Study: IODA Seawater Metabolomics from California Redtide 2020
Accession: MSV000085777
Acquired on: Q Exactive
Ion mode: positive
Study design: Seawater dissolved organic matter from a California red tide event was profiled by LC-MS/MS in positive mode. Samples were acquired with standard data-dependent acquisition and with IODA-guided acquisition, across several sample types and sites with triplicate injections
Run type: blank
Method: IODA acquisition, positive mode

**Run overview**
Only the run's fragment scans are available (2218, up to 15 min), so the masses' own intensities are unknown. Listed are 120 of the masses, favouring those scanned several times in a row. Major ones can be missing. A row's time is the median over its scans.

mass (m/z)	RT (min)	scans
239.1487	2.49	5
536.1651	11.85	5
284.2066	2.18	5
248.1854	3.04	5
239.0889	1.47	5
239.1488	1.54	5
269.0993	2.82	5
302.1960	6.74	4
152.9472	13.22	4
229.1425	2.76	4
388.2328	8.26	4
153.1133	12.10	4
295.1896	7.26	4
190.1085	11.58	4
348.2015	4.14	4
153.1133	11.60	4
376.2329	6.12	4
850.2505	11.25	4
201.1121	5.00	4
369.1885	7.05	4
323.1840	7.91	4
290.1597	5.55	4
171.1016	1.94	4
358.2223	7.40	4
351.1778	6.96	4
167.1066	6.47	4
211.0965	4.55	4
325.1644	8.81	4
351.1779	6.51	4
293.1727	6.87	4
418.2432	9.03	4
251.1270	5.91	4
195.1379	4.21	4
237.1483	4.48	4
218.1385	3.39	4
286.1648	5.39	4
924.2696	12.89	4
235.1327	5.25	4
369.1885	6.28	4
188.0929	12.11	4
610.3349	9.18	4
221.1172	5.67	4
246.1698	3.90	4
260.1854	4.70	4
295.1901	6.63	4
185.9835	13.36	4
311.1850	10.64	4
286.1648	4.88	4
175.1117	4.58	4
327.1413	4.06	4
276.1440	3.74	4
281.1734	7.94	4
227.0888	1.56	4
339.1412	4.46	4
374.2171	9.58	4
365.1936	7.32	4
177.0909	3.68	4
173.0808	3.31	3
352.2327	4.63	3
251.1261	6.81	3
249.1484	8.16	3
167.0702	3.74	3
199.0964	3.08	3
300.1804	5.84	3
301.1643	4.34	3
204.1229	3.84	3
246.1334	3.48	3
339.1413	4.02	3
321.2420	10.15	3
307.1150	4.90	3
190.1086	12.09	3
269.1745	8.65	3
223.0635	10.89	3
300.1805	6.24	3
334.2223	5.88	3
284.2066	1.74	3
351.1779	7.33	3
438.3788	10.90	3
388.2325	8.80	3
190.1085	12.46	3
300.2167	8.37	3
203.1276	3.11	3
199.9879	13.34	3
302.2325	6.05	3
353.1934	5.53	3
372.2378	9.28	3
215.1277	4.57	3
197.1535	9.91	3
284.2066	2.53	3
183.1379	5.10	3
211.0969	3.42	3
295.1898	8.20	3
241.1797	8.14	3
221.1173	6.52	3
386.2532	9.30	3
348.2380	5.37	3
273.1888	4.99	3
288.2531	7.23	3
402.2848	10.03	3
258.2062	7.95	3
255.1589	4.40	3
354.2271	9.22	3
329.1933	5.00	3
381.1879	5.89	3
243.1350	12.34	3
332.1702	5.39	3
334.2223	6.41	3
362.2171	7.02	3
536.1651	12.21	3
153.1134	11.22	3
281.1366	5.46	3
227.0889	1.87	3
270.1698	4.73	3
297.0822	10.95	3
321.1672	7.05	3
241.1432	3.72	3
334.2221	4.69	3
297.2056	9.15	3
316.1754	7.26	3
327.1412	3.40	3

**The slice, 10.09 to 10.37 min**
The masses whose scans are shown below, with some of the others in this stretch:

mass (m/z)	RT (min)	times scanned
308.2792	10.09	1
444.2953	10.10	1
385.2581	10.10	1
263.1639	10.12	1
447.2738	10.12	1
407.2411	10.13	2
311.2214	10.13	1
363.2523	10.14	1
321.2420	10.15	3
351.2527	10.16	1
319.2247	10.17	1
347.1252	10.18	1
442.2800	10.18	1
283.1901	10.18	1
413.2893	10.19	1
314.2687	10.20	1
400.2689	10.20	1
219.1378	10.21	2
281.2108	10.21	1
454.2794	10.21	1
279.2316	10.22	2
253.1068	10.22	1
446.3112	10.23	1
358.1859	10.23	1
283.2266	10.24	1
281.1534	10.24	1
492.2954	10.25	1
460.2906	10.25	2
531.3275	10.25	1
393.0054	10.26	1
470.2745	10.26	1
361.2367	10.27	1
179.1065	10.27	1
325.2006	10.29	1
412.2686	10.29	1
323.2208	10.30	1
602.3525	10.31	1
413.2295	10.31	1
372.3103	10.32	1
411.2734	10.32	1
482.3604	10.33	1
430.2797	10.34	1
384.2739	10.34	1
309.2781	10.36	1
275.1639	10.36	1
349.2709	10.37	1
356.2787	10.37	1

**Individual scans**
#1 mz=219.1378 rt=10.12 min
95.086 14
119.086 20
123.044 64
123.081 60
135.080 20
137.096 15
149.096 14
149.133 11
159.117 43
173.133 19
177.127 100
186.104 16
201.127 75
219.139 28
The ion is C14H19O2+.
Peak formulas, by exact mass:
  95.086 = C7H11+
  119.086 = C9H11+
  123.044 = C7H7O2+ loss of C7H12
  135.080 = C9H11O+ loss of C5H8O
  149.096 = C10H13O+ loss of C4H6O
  149.133 = C11H17+ loss of C3H2O2
  159.117 = C12H15+ loss of C2H4O2
  173.133 = C13H17+ loss of CH2O2
  177.127 = C12H17O+ loss of C2H2O
  186.104 = C13H14O+•
  201.127 = C14H17O+ loss of H2O
  219.139 = precursor

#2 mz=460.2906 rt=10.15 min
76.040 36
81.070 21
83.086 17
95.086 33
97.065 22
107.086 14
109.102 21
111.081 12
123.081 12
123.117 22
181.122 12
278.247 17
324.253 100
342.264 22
The ion is C23H42NO8+. Likely class: Carboxylic acids and derivatives.
Peak formulas, by exact mass:
  76.040 = C2H6NO2+
  81.070 = C6H9+
  83.086 = C6H11+
  95.086 = C7H11+
  97.065 = C6H9O+
  107.086 = C8H11+
  109.102 = C8H13+
  111.081 = C7H11O+
  123.117 = C9H15+
  181.122 = C11H17O2+
  278.247 = C18H32NO+
  324.253 = C19H34NO3+
  342.264 = C19H36NO4+

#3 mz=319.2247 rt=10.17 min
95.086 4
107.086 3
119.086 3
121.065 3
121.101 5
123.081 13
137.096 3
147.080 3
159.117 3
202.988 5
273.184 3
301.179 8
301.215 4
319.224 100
C18H32NaO3+; most likely C18H32O3 as [M+Na]+. No structure assigned. Another ion of the same compound would help confirm this.
Peak formulas, by exact mass:
  95.086 = C7H11+
  107.086 = C8H11+
  119.086 = C9H11+
  121.065 = C8H9O+
  147.080 = C10H11O+
  159.117 = C12H15+
  273.184 = C16H26NaO2+ loss of C2H6O
  301.215 = C18H30NaO2+ loss of H2O
  319.224 = precursor

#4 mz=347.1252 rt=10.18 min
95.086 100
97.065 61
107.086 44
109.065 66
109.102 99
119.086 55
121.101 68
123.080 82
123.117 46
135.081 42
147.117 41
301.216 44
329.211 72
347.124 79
Ion formula probably C20H20NaO4+.
Peak formulas, by exact mass:
  95.086 = C7H11+
  97.065 = C6H9O+
  107.086 = C8H11+
  109.065 = C7H9O+
  109.102 = C8H13+
  119.086 = C9H11+
  123.117 = C9H15+
  135.081 = C9H11O+
  147.117 = C11H15+
  347.124 = precursor

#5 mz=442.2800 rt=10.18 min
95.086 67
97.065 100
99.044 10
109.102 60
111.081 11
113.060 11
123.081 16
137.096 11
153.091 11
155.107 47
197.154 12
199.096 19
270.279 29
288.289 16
Ion formula probably C23H40NO7+.
Peak formulas, by exact mass:
  95.086 = C7H11+
  97.065 = C6H9O+
  99.044 = C5H7O2+
  109.102 = C8H13+
  111.081 = C7H11O+
  113.060 = C6H9O2+
  153.091 = C9H13O2+
  155.107 = C9H15O2+
  197.154 = C12H21O2+
  199.096 = C10H15O4+
  270.279 = C17H36NO+

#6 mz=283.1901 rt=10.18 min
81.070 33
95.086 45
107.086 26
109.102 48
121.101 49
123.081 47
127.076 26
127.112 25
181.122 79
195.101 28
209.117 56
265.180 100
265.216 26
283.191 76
The ion is C16H27O4+.
Peak formulas, by exact mass:
  81.070 = C6H9+
  95.086 = C7H11+
  107.086 = C8H11+
  109.102 = C8H13+
  127.076 = C7H11O2+
  127.112 = C8H15O+
  181.122 = C11H17O2+
  195.101 = C11H15O3+ loss of C5H12O
  209.117 = C12H17O3+ loss of C4H10O
  265.180 = C16H25O3+ loss of H2O
  283.191 = precursor

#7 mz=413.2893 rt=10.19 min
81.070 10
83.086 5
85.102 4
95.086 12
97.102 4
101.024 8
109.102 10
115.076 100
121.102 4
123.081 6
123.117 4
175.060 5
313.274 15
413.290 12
Ion formula probably C23H41O6+.
Peak formulas, by exact mass:
  81.070 = C6H9+
  83.086 = C6H11+
  85.102 = C6H13+
  95.086 = C7H11+
  97.102 = C7H13+
  101.024 = C4H5O3+
  109.102 = C8H13+
  115.076 = C6H11O2+
  123.117 = C9H15+
  175.060 = C7H11O5+
  313.274 = C19H37O3+
  413.290 = precursor

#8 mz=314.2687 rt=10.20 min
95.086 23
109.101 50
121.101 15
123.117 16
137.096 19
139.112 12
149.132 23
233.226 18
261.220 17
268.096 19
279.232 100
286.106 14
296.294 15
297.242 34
Comes out with scan 3, and the two masses fit one molecule, C18H32O3, as [M+Na]+ there and [M+NH4]+ here. So this ion is probably C18H36NO3+.
Peak formulas, by exact mass:
  95.086 = C7H11+
  109.101 = C8H13+
  123.117 = C9H15+
  139.112 = C9H15O+
  149.132 = C11H17+
  279.232 = C18H31O2+ loss of H2O + NH3
  297.242 = C18H33O3+ loss of NH3

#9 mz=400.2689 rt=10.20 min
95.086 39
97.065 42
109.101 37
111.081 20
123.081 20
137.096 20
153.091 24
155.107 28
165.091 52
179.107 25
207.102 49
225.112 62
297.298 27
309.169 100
C21H38NO6+; most likely C21H34O6 as [M+NH4]+. No structure assigned.
Peak formulas, by exact mass:
  95.086 = C7H11+
  97.065 = C6H9O+
  109.101 = C8H13+
  111.081 = C7H11O+
  153.091 = C9H13O2+
  155.107 = C9H15O2+
  165.091 = C10H13O2+
  179.107 = C11H15O2+
  207.102 = C12H15O3+
  225.112 = C12H17O4+

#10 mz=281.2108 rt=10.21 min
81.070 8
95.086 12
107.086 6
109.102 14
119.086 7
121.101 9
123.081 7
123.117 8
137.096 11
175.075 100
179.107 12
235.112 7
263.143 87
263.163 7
Ion formula probably C17H29O3+. Much of the strong signal is not assigned to this ion.

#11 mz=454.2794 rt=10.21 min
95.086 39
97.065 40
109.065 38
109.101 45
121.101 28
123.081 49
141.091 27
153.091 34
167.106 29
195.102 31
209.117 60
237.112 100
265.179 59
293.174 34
Ion formula probably C24H40NO7+.
Peak formulas, by exact mass:
  95.086 = C7H11+
  97.065 = C6H9O+
  109.065 = C7H9O+
  109.101 = C8H13+
  141.091 = C8H13O2+
  153.091 = C9H13O2+
  195.102 = C11H15O3+
  209.117 = C12H17O3+
  237.112 = C13H17O4+
  293.174 = C17H25O4+

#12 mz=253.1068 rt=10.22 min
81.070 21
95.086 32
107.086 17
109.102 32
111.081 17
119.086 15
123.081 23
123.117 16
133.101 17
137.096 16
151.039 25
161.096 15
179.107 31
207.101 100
C13H17O5+; most likely C13H16O5 as [M+H]+. No structure assigned.
Peak formulas, by exact mass:
  81.070 = C6H9+
  95.086 = C7H11+
  107.086 = C8H11+
  109.102 = C8H13+
  111.081 = C7H11O+
  119.086 = C9H11+
  123.117 = C9H15+
  133.101 = C10H13+
  151.039 = C8H7O3+
  161.096 = C11H13O+ loss of C2H4O4
  179.107 = C11H15O2+ loss of C2H2O3
  207.101 = C12H15O3+ loss of CH2O2

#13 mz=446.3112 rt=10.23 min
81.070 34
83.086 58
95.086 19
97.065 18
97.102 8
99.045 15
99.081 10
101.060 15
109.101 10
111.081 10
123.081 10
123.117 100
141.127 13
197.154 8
C23H44NO7+; most likely C23H40O7 as [M+NH4]+. No structure assigned.
Peak formulas, by exact mass:
  81.070 = C6H9+
  83.086 = C6H11+
  95.086 = C7H11+
  97.065 = C6H9O+
  97.102 = C7H13+
  99.045 = C5H7O2+
  99.081 = C6H11O+
  101.060 = C5H9O2+
  109.101 = C8H13+
  111.081 = C7H11O+
  123.117 = C9H15+
  141.127 = C9H17O+
  197.154 = C12H21O2+

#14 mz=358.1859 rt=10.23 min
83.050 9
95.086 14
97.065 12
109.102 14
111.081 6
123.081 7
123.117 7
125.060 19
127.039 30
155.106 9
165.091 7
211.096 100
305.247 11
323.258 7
C17H28NO7+; most likely C17H24O7 as [M+NH4]+. No structure assigned.
Peak formulas, by exact mass:
  83.050 = C5H7O+
  95.086 = C7H11+
  97.065 = C6H9O+
  109.102 = C8H13+
  111.081 = C7H11O+
  123.117 = C9H15+
  125.060 = C7H9O2+
  127.039 = C6H7O3+
  155.106 = C9H15O2+
  165.091 = C10H13O2+
  211.096 = C11H15O4+

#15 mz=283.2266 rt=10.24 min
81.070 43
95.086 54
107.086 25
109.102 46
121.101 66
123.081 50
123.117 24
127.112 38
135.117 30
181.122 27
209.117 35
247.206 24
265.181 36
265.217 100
The ion is C17H31O3+.
Peak formulas, by exact mass:
  81.070 = C6H9+
  95.086 = C7H11+
  107.086 = C8H11+
  109.102 = C8H13+
  123.117 = C9H15+
  127.112 = C8H15O+
  135.117 = C10H15+
  181.122 = C11H17O2+
  247.206 = C17H27O+ loss of 2 H2O
  265.217 = C17H29O2+ loss of H2O

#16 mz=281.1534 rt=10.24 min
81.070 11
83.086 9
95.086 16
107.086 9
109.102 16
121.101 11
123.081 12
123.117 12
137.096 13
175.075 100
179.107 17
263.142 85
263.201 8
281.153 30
The ion is C19H21O2+.
Peak formulas, by exact mass:
  81.070 = C6H9+
  83.086 = C6H11+
  95.086 = C7H11+
  107.086 = C8H11+
  109.102 = C8H13+
  123.117 = C9H15+
  175.075 = C11H11O2+
  179.107 = C11H15O2+
  281.153 = precursor

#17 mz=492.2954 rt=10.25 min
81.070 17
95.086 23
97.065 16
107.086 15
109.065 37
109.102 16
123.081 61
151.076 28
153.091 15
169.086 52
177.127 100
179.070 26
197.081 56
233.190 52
Ion formula probably C27H42NO7+.
Peak formulas, by exact mass:
  81.070 = C6H9+
  95.086 = C7H11+
  97.065 = C6H9O+
  107.086 = C8H11+
  109.065 = C7H9O+
  109.102 = C8H13+
  151.076 = C9H11O2+
  153.091 = C9H13O2+
  169.086 = C9H13O3+
  177.127 = C12H17O+
  179.070 = C10H11O3+
  197.081 = C10H13O4+
  233.190 = C16H25O+

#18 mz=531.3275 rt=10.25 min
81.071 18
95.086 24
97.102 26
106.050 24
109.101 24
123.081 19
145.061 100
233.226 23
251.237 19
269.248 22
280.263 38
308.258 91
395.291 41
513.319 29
Ion formula probably C26H47N2O9+.
Peak formulas, by exact mass:
  81.071 = C6H9+
  95.086 = C7H11+
  97.102 = C7H13+
  106.050 = C3H8NO3+
  109.101 = C8H13+
  145.061 = C5H9N2O3+
  233.226 = C17H29+
  251.237 = C17H31O+
  269.248 = C17H33O2+
  308.258 = C19H34NO2+
  395.291 = C22H39N2O4+
  513.319 = C26H45N2O8+ loss of H2O

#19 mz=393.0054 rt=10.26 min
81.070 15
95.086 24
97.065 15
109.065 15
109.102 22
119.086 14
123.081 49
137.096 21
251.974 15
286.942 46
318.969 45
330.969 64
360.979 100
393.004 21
Neutral losses: CH4O to 360.979. Low-mass fragments fit 119.086 C9H11+, 109.102 C8H13+, 109.065 C7H9O+, 97.065 C6H9O+, 95.086 C7H11+, 81.070 C6H9+. Candidate ion formulas, none certain: C12H13N2O9S2+ 0.42. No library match.

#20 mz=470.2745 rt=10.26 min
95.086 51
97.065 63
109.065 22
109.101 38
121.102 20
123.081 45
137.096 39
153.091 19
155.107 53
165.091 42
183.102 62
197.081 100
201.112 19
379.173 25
C24H40NO8+; most likely C24H36O8 as [M+NH4]+. No structure assigned.
Peak formulas, by exact mass:
  95.086 = C7H11+
  97.065 = C6H9O+
  109.065 = C7H9O+
  109.101 = C8H13+
  153.091 = C9H13O2+
  155.107 = C9H15O2+
  165.091 = C10H13O2+
  183.102 = C10H15O3+
  197.081 = C10H13O4+
  201.112 = C10H17O4+

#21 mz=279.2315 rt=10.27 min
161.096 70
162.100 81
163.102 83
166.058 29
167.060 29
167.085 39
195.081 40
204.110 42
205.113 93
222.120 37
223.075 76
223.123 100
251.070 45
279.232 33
Ion formula probably C18H31O2+. Much of the strong signal is not assigned to this ion.

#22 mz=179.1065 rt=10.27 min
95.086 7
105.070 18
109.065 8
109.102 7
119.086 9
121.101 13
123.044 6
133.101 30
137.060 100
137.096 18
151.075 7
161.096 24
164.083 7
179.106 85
The ion is C11H15O2+.
Peak formulas, by exact mass:
  95.086 = C7H11+ loss of C4H4O2
  105.070 = C8H9+ loss of C3H6O2
  109.065 = C7H9O+ loss of C4H6O
  109.102 = C8H13+ loss of C3H2O2
  119.086 = C9H11+ loss of C2H4O2
  123.044 = C7H7O2+ loss of C4H8
  133.101 = C10H13+ loss of CH2O2
  137.060 = C8H9O2+ loss of C3H6
  151.075 = C9H11O2+ loss of C2H4
  161.096 = C11H13O+ loss of H2O
  179.106 = precursor

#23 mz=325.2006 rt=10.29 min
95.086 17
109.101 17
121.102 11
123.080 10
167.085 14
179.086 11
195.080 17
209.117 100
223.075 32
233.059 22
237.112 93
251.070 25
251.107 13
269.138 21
Ion formula probably C18H29O5+. A better scan would help confirm this.
Peak formulas, by exact mass:
  95.086 = C7H11+
  109.101 = C8H13+
  167.085 = C13H11+
  209.117 = C12H17O3+
  237.112 = C13H17O4+ loss of C5H12O
  269.138 = C14H21O5+ loss of C4H8

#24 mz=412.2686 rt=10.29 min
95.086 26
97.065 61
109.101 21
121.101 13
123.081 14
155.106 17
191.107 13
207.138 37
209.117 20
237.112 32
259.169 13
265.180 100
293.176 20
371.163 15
Ion formula probably C22H38NO6+.
Peak formulas, by exact mass:
  95.086 = C7H11+
  97.065 = C6H9O+
  109.101 = C8H13+
  155.106 = C9H15O2+
  191.107 = C12H15O2+
  207.138 = C13H19O2+
  209.117 = C12H17O3+
  237.112 = C13H17O4+
  265.180 = C16H25O3+
  293.176 = C17H25O4+

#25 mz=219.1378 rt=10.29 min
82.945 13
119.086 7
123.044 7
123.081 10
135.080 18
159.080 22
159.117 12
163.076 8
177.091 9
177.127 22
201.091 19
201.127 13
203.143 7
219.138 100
The ion is C14H19O2+.
Peak formulas, by exact mass:
  119.086 = C9H11+
  123.044 = C7H7O2+ loss of C7H12
  135.080 = C9H11O+ loss of C5H8O
  159.080 = C11H11O+ loss of C3H8O
  159.117 = C12H15+ loss of C2H4O2
  163.076 = C10H11O2+ loss of C4H8
  177.091 = C11H13O2+ loss of C3H6
  177.127 = C12H17O+ loss of C2H2O
  219.138 = precursor

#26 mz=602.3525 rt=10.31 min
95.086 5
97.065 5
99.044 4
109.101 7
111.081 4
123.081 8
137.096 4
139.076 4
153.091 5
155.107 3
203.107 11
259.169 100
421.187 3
Candidate ion formulas, none certain: C30H52NO11+ 0.68. Under C30H52NO11+: fragments: 259.169 C17H23O2+, 203.107 C13H15O2+, 153.091 C9H13O2+, 109.101 C8H13+, 97.065 C6H9O+, 95.086 C7H11+. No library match.

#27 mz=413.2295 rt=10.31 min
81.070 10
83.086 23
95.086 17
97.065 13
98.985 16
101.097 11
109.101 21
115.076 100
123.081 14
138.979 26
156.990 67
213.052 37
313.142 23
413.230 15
Low-mass fragments fit 115.076 C6H11O2+, 109.101 C8H13+, 101.097 C6H13O+, 97.065 C6H9O+, 95.086 C7H11+, 83.086 C6H11+, 81.070 C6H9+. Candidate ion formulas, none certain: C18H38O8P+ 0.24. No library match.

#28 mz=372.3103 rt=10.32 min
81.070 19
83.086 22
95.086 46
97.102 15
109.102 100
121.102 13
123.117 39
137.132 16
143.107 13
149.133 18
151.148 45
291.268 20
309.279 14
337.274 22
C21H42NO4+; most likely C21H38O4 as [M+NH4]+. No structure assigned.
Peak formulas, by exact mass:
  81.070 = C6H9+
  83.086 = C6H11+
  95.086 = C7H11+
  97.102 = C7H13+
  109.102 = C8H13+
  123.117 = C9H15+
  137.132 = C10H17+
  143.107 = C8H15O2+
  149.133 = C11H17+
  151.148 = C11H19+
  291.268 = C20H35O+
  309.279 = C20H37O2+ loss of CH5NO2
  337.274 = C21H37O3+ loss of H2O + NH3

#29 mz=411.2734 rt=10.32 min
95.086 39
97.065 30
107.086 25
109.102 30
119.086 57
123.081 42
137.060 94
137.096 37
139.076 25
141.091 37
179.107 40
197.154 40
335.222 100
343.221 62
Low-mass fragments fit 119.086 C9H11+, 109.102 C8H13+, 107.086 C8H11+, 97.065 C6H9O+, 95.086 C7H11+. No formula scored well. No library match.

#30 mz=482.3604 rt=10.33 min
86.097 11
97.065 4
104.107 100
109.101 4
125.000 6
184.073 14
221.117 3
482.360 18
Probably LPC O-16:0, C24H52NO6P, as [M+H]+.
Peak formulas, by exact mass:
  86.097 = C5H12N+
  97.065 = C6H9O+
  104.107 = C5H14NO+
  125.000 = C2H6O4P+
  184.073 = C5H15NO4P+
  482.360 = precursor

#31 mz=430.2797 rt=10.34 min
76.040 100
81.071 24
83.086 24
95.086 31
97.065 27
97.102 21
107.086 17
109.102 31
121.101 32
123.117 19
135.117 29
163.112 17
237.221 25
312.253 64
C22H40NO7+; most likely C22H39NO7 as [M+H]+. No structure assigned. Likely class: Carboxylic acids and derivatives.
Peak formulas, by exact mass:
  76.040 = C2H6NO2+
  81.071 = C6H9+
  83.086 = C6H11+
  95.086 = C7H11+
  97.065 = C6H9O+
  97.102 = C7H13+
  107.086 = C8H11+
  109.102 = C8H13+
  123.117 = C9H15+
  135.117 = C10H15+
  163.112 = C11H15O+
  237.221 = C16H29O+
  312.253 = C18H34NO3+

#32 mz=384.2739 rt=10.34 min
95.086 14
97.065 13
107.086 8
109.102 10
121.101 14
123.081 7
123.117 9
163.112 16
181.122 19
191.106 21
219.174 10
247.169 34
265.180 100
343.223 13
C21H38NO5+; most likely C21H34O5 as [M+NH4]+. No structure assigned.
Peak formulas, by exact mass:
  95.086 = C7H11+
  97.065 = C6H9O+
  107.086 = C8H11+
  109.102 = C8H13+
  123.117 = C9H15+
  163.112 = C11H15O+
  181.122 = C11H17O2+
  191.106 = C12H15O2+
  219.174 = C15H23O+
  265.180 = C16H25O3+

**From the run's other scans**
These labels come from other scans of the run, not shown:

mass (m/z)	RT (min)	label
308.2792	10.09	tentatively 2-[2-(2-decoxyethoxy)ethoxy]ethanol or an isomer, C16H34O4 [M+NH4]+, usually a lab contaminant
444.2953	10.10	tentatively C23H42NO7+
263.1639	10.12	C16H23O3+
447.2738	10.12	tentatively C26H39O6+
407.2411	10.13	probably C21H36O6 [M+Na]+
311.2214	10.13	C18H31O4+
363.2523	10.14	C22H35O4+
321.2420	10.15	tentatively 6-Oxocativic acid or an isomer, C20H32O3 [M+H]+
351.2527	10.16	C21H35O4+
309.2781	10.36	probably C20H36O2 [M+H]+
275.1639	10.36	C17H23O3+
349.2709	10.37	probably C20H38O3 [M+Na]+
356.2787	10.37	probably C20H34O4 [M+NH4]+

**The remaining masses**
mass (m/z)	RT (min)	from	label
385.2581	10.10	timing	probably [M+H]+ of the molecule that gives 407.2411 (C21H36O6)
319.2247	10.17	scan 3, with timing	probably [M+Na]+ of the molecule that gives 314.2687 (C18H32O3)
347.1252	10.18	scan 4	tentatively C20H20NaO4+
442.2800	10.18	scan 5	tentatively C23H40NO7+
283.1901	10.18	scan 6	C16H27O4+
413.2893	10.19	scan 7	tentatively C23H41O6+
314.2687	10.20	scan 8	probably C18H32O3 [M+NH4]+
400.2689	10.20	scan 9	probably C21H34O6 [M+NH4]+
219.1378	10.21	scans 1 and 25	C14H19O2+
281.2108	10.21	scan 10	tentatively C17H29O3+ (the spectrum may be mixed)
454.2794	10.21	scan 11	tentatively C24H40NO7+
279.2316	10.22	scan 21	tentatively C18H31O2+ (the spectrum may be mixed)
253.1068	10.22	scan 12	probably C13H16O5 [M+H]+
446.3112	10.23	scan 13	probably C23H40O7 [M+NH4]+
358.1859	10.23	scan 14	probably C17H24O7 [M+NH4]+
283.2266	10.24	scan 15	C17H31O3+
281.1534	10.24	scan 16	C19H21O2+
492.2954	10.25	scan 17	tentatively C27H42NO7+
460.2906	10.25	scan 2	C23H42NO8+
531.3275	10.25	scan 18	tentatively C26H47N2O9+
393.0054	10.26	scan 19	unknown
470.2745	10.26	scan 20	probably C24H36O8 [M+NH4]+
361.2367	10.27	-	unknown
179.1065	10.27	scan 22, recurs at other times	C11H15O2+ (perhaps background, or a peak's tail)
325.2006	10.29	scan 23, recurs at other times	tentatively C18H29O5+ (perhaps background, or a peak's tail)
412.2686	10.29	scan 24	tentatively C22H38NO6+
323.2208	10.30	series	probably an ethoxylated polymer, one of a series with steps of C2H4O
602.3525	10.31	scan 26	unknown
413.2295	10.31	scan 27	unknown
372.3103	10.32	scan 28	probably C21H38O4 [M+NH4]+
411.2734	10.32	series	probably an ethoxylated polymer, one of a series with steps of C2H4O
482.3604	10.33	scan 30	likely LPC O-16:0, C24H52NO6P [M+H]+
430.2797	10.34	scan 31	probably C22H39NO7 [M+H]+
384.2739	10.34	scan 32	probably C21H34O5 [M+NH4]+

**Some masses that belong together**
- At 10.13 min, 2 masses probably come from one molecule, C21H36O6: 407.2411 [M+Na]+ and 385.2581 [M+H]+.
- At 10.20 min, 2 masses probably come from one molecule, C18H32O3: 314.2687 [M+NH4]+ and 319.2247 [M+Na]+.